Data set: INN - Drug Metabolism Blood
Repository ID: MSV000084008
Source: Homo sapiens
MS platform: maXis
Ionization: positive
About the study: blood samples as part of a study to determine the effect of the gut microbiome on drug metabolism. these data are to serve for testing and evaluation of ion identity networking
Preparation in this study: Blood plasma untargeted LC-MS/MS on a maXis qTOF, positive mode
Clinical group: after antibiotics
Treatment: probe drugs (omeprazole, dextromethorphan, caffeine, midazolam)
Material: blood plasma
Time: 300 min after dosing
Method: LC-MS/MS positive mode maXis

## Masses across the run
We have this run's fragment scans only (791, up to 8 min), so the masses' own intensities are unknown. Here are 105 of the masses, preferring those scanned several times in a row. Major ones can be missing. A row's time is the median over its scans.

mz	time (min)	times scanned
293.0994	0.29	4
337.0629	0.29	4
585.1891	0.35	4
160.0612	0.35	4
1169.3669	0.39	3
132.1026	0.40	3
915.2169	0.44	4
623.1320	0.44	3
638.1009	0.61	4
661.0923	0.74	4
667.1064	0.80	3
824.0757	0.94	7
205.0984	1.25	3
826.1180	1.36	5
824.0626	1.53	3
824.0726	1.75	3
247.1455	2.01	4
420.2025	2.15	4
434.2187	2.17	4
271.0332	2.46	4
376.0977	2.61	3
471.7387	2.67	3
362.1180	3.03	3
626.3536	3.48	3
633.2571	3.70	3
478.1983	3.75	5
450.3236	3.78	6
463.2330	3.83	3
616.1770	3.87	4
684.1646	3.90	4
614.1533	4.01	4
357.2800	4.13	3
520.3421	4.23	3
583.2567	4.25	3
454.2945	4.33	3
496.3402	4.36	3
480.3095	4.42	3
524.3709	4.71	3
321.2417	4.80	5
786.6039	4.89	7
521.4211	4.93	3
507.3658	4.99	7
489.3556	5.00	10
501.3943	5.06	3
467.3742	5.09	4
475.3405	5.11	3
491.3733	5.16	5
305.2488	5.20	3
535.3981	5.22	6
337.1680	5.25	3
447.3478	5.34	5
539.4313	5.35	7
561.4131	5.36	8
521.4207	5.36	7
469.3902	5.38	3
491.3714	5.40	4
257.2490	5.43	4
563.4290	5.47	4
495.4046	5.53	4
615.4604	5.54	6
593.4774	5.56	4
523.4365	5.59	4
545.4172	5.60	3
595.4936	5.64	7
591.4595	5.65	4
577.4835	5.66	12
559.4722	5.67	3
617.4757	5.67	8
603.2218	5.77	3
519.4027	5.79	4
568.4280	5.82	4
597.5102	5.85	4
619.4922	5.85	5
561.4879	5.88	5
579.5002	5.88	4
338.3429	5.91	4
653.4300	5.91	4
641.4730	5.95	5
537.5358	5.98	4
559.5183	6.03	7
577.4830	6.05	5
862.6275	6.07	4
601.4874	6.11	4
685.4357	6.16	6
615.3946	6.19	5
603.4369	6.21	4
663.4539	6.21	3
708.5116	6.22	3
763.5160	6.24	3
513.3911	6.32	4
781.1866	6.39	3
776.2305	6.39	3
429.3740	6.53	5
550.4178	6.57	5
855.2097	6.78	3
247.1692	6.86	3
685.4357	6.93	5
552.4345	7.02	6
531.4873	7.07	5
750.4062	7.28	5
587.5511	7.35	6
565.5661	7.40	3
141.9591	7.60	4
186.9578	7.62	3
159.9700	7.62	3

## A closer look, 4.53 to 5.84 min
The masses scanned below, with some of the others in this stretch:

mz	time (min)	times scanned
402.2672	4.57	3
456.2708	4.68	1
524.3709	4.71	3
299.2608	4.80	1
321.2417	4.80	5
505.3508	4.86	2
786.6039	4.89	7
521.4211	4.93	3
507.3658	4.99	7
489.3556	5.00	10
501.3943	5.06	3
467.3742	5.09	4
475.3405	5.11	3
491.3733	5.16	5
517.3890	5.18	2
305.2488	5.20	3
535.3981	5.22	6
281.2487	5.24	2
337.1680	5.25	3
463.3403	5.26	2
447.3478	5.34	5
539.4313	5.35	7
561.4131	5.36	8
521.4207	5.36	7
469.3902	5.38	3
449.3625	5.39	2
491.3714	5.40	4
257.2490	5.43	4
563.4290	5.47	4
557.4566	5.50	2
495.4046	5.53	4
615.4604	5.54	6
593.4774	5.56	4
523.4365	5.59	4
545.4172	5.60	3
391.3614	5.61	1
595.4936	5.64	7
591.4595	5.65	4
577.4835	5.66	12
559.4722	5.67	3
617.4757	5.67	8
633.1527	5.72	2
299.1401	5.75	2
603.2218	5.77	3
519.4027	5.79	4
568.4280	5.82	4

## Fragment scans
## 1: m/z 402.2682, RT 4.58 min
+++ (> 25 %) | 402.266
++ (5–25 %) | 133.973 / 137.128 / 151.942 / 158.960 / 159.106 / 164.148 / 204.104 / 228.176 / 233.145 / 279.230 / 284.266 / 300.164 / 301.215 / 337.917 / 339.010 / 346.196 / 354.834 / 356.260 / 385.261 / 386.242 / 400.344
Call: Ranked ion formulas (unconfirmed): C21H40NO4S+ 0.26.

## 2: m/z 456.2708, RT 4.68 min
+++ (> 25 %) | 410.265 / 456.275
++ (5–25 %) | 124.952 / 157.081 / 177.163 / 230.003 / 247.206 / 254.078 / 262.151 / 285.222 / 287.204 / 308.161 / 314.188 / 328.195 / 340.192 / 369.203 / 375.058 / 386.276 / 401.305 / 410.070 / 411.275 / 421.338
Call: Neutral losses: CH2O2 to 410.265.

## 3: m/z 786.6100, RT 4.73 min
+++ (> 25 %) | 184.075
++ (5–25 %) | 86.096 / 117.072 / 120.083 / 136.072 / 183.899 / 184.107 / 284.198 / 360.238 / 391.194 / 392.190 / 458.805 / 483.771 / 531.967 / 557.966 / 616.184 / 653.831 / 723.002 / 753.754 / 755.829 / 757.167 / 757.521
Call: Tentative composition C44H85NO8P+. A better scan would help confirm this.
Annotated peaks: 117.072 = C9H9+; 86.096 = C5H12N+

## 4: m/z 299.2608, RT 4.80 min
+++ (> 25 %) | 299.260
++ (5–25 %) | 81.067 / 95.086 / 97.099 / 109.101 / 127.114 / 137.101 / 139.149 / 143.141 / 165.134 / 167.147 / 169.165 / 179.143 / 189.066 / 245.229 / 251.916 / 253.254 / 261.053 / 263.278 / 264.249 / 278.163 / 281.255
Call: Tentative composition C18H35O3+. A better scan would help confirm this.

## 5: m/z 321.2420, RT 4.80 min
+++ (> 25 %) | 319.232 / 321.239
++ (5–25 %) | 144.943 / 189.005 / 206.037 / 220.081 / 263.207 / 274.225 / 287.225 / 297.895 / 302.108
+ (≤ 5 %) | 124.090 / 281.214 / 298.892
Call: Tentative composition C20H33O3+. A better scan would help confirm this.

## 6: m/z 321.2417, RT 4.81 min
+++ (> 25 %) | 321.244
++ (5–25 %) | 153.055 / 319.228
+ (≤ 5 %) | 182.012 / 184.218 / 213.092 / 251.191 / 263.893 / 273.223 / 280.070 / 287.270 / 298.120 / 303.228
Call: Ion formula C20H33O3+; adduct and structure open. A better scan would help confirm this.

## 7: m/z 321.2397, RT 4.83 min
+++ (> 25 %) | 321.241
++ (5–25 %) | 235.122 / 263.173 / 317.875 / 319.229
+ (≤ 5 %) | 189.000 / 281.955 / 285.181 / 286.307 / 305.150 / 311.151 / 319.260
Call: Tentative composition C20H33O3+. A better scan would help confirm this.

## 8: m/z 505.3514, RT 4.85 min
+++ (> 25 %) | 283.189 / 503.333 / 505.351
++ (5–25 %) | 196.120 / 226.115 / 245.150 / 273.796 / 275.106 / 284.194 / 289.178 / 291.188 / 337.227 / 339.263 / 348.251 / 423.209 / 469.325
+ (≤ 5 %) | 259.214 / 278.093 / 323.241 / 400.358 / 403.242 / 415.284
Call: Tentative composition C28H50NaO6+. A better scan would help confirm this.

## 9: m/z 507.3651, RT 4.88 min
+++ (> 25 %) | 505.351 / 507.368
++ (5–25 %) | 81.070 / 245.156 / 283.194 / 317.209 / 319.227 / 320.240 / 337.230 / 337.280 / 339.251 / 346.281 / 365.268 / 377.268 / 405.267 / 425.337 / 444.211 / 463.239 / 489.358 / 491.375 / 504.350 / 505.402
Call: Tentative composition C28H52NaO6+. A better scan would help confirm this.

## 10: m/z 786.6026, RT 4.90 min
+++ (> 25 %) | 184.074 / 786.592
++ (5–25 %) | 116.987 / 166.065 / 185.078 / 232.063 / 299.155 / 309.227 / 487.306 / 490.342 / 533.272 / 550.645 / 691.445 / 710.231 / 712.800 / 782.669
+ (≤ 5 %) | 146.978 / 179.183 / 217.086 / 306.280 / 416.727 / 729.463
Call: Tentative composition C44H85NO8P+. Class: Glycerophospholipids.
Annotated peaks: 306.280 = C20H36NO+; 232.063 = C12H10NO4+

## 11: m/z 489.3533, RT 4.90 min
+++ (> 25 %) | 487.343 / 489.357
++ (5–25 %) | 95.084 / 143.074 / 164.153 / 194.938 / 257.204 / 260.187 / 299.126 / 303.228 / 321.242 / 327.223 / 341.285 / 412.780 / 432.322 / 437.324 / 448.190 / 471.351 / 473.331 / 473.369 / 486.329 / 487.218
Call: Tentative composition C30H49O5+. A better scan would help confirm this.

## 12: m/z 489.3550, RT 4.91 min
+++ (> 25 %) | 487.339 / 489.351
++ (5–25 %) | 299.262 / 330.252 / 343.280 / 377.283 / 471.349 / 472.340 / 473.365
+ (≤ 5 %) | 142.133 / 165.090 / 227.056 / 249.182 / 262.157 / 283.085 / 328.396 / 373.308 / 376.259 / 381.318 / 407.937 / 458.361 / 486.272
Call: Tentative composition C30H49O5+. A better scan would help confirm this.

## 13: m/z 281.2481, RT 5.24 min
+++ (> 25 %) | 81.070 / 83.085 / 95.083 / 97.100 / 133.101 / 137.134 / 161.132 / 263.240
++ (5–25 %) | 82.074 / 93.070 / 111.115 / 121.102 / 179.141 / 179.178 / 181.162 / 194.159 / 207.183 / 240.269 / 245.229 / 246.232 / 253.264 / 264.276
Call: Ion formula C18H33O2+; adduct and structure open. Class: Fatty Acyls.
Annotated peaks: 263.240 = C18H31O+ loss of H2O; 245.229 = C18H29+ loss of 2 H2O; 179.178 = C13H23+; 179.141 = C12H19O+; 137.134 = C10H17+; 133.101 = C10H13+; 121.102 = C9H13+; 111.115 = C8H15+; 97.100 = C7H13+; 93.070 = C7H9+; 83.085 = C6H11+; 81.070 = C6H9+

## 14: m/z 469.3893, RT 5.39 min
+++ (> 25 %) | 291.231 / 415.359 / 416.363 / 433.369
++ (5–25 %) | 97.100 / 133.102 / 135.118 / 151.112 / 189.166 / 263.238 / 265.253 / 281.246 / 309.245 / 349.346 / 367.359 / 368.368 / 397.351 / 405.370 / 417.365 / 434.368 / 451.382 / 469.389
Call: Tentative composition C28H53O5+.
Annotated peaks: 469.389 = precursor; 451.382 = C28H51O4+ loss of H2O; 433.369 = C28H49O3+ loss of 2 H2O; 415.359 = C28H47O2+ loss of 3 H2O; 405.370 = C27H49O2+ loss of CH2O2 + H2O; 397.351 = C28H45O+; 367.359 = C24H47O2+; 349.346 = C24H45O+; 309.245 = C19H33O3+; 281.246 = C18H33O2+; 265.253 = C18H33O+; 263.238 = C18H31O+; 189.166 = C14H21+; 151.112 = C10H15O+; 135.118 = C10H15+; 133.102 = C10H13+; 97.100 = C7H13+

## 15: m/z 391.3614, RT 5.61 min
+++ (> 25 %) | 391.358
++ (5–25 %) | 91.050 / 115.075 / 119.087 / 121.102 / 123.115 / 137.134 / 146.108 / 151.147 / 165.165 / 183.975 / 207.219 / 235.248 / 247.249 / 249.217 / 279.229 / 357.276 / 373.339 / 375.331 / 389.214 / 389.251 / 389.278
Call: Small ions: 165.165 C12H21+, 137.134 C10H17+, 121.102 C9H13+.

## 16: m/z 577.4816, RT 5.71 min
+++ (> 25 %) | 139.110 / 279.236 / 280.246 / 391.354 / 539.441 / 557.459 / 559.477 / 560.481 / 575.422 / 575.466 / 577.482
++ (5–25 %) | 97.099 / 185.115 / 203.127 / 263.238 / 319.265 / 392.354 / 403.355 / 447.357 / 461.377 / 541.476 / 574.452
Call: Tentative composition C36H65O5+.

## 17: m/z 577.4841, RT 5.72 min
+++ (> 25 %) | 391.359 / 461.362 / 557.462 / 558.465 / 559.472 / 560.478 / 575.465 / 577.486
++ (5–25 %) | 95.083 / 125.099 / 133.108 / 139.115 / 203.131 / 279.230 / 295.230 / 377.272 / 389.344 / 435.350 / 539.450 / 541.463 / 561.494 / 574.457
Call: Tentative composition C36H65O5+.
Annotated peaks: 577.486 = precursor; 559.472 = C36H63O4+ loss of H2O; 541.463 = C36H61O3+ loss of 2 H2O; 461.362 = C29H49O4+; 435.350 = C27H47O4+; 391.359 = C26H47O2+; 389.344 = C26H45O2+; 377.272 = C23H37O4+; 295.230 = C18H31O3+; 279.230 = C18H31O2+

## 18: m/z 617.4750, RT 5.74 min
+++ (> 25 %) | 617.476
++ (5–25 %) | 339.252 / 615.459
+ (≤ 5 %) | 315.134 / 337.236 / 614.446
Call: C36H66NaO6+; most likely C36H66O6 as [M+Na]+. No structure assigned.

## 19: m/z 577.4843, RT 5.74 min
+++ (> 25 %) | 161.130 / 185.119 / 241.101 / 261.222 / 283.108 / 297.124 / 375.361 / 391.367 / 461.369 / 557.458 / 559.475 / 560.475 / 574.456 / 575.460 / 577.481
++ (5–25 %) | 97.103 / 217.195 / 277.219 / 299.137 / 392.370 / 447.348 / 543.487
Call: Tentative composition C36H65O5+.

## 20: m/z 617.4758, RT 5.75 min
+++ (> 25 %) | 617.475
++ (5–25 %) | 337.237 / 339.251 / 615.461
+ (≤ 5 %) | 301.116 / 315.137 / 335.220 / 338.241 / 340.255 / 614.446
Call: C36H66NaO6+; most likely C36H66O6 as [M+Na]+. No structure assigned.

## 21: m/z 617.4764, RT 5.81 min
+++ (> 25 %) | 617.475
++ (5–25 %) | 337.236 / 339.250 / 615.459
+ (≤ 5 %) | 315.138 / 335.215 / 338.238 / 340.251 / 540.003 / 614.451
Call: C36H66NaO6+; most likely C36H66O6 as [M+Na]+. No structure assigned.

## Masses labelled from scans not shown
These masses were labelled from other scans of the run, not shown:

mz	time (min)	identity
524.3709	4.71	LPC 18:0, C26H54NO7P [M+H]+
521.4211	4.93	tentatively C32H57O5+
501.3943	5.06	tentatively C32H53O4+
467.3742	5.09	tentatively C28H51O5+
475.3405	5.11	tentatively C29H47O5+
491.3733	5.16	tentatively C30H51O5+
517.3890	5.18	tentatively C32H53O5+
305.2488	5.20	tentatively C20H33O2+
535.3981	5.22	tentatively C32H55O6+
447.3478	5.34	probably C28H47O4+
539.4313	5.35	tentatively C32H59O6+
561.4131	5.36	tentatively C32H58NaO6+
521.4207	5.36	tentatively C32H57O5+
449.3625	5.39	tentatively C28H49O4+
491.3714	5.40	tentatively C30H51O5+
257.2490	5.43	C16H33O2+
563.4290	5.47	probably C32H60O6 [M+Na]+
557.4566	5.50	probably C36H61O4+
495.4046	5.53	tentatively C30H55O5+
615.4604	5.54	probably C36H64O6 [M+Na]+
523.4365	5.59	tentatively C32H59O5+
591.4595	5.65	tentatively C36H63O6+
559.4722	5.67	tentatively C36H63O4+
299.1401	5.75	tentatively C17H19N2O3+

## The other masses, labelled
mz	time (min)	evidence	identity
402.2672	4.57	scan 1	no label
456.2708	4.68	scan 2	no label
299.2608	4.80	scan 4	tentatively C18H35O3+
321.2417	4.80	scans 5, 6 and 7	tentatively C20H33O3+
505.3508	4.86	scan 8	tentatively C28H50NaO6+
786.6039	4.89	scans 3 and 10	tentatively C44H85NO8P+
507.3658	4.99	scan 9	tentatively C28H52NaO6+
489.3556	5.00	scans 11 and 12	tentatively C30H49O5+
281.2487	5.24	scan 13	C18H33O2+
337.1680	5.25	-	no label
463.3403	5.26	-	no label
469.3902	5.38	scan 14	tentatively C28H53O5+
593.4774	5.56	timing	probably [M+H]+ of the molecule that gives 615.4604 (C36H64O6)
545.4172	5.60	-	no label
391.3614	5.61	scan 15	no label
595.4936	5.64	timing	probably [M+H]+ of the molecule that gives 617.4757 (C36H66O6)
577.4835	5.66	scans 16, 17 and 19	tentatively C36H65O5+
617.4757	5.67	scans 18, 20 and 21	probably C36H66O6 [M+Na]+
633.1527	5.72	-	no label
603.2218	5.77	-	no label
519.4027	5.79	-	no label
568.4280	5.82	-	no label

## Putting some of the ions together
- At 5.54 min, 2 masses probably come from one molecule, C36H64O6: 615.4604 [M+Na]+ and 593.4774 [M+H]+.
- At 5.67 min, 2 masses probably come from one molecule, C36H66O6: 617.4757 [M+Na]+ and 595.4936 [M+H]+.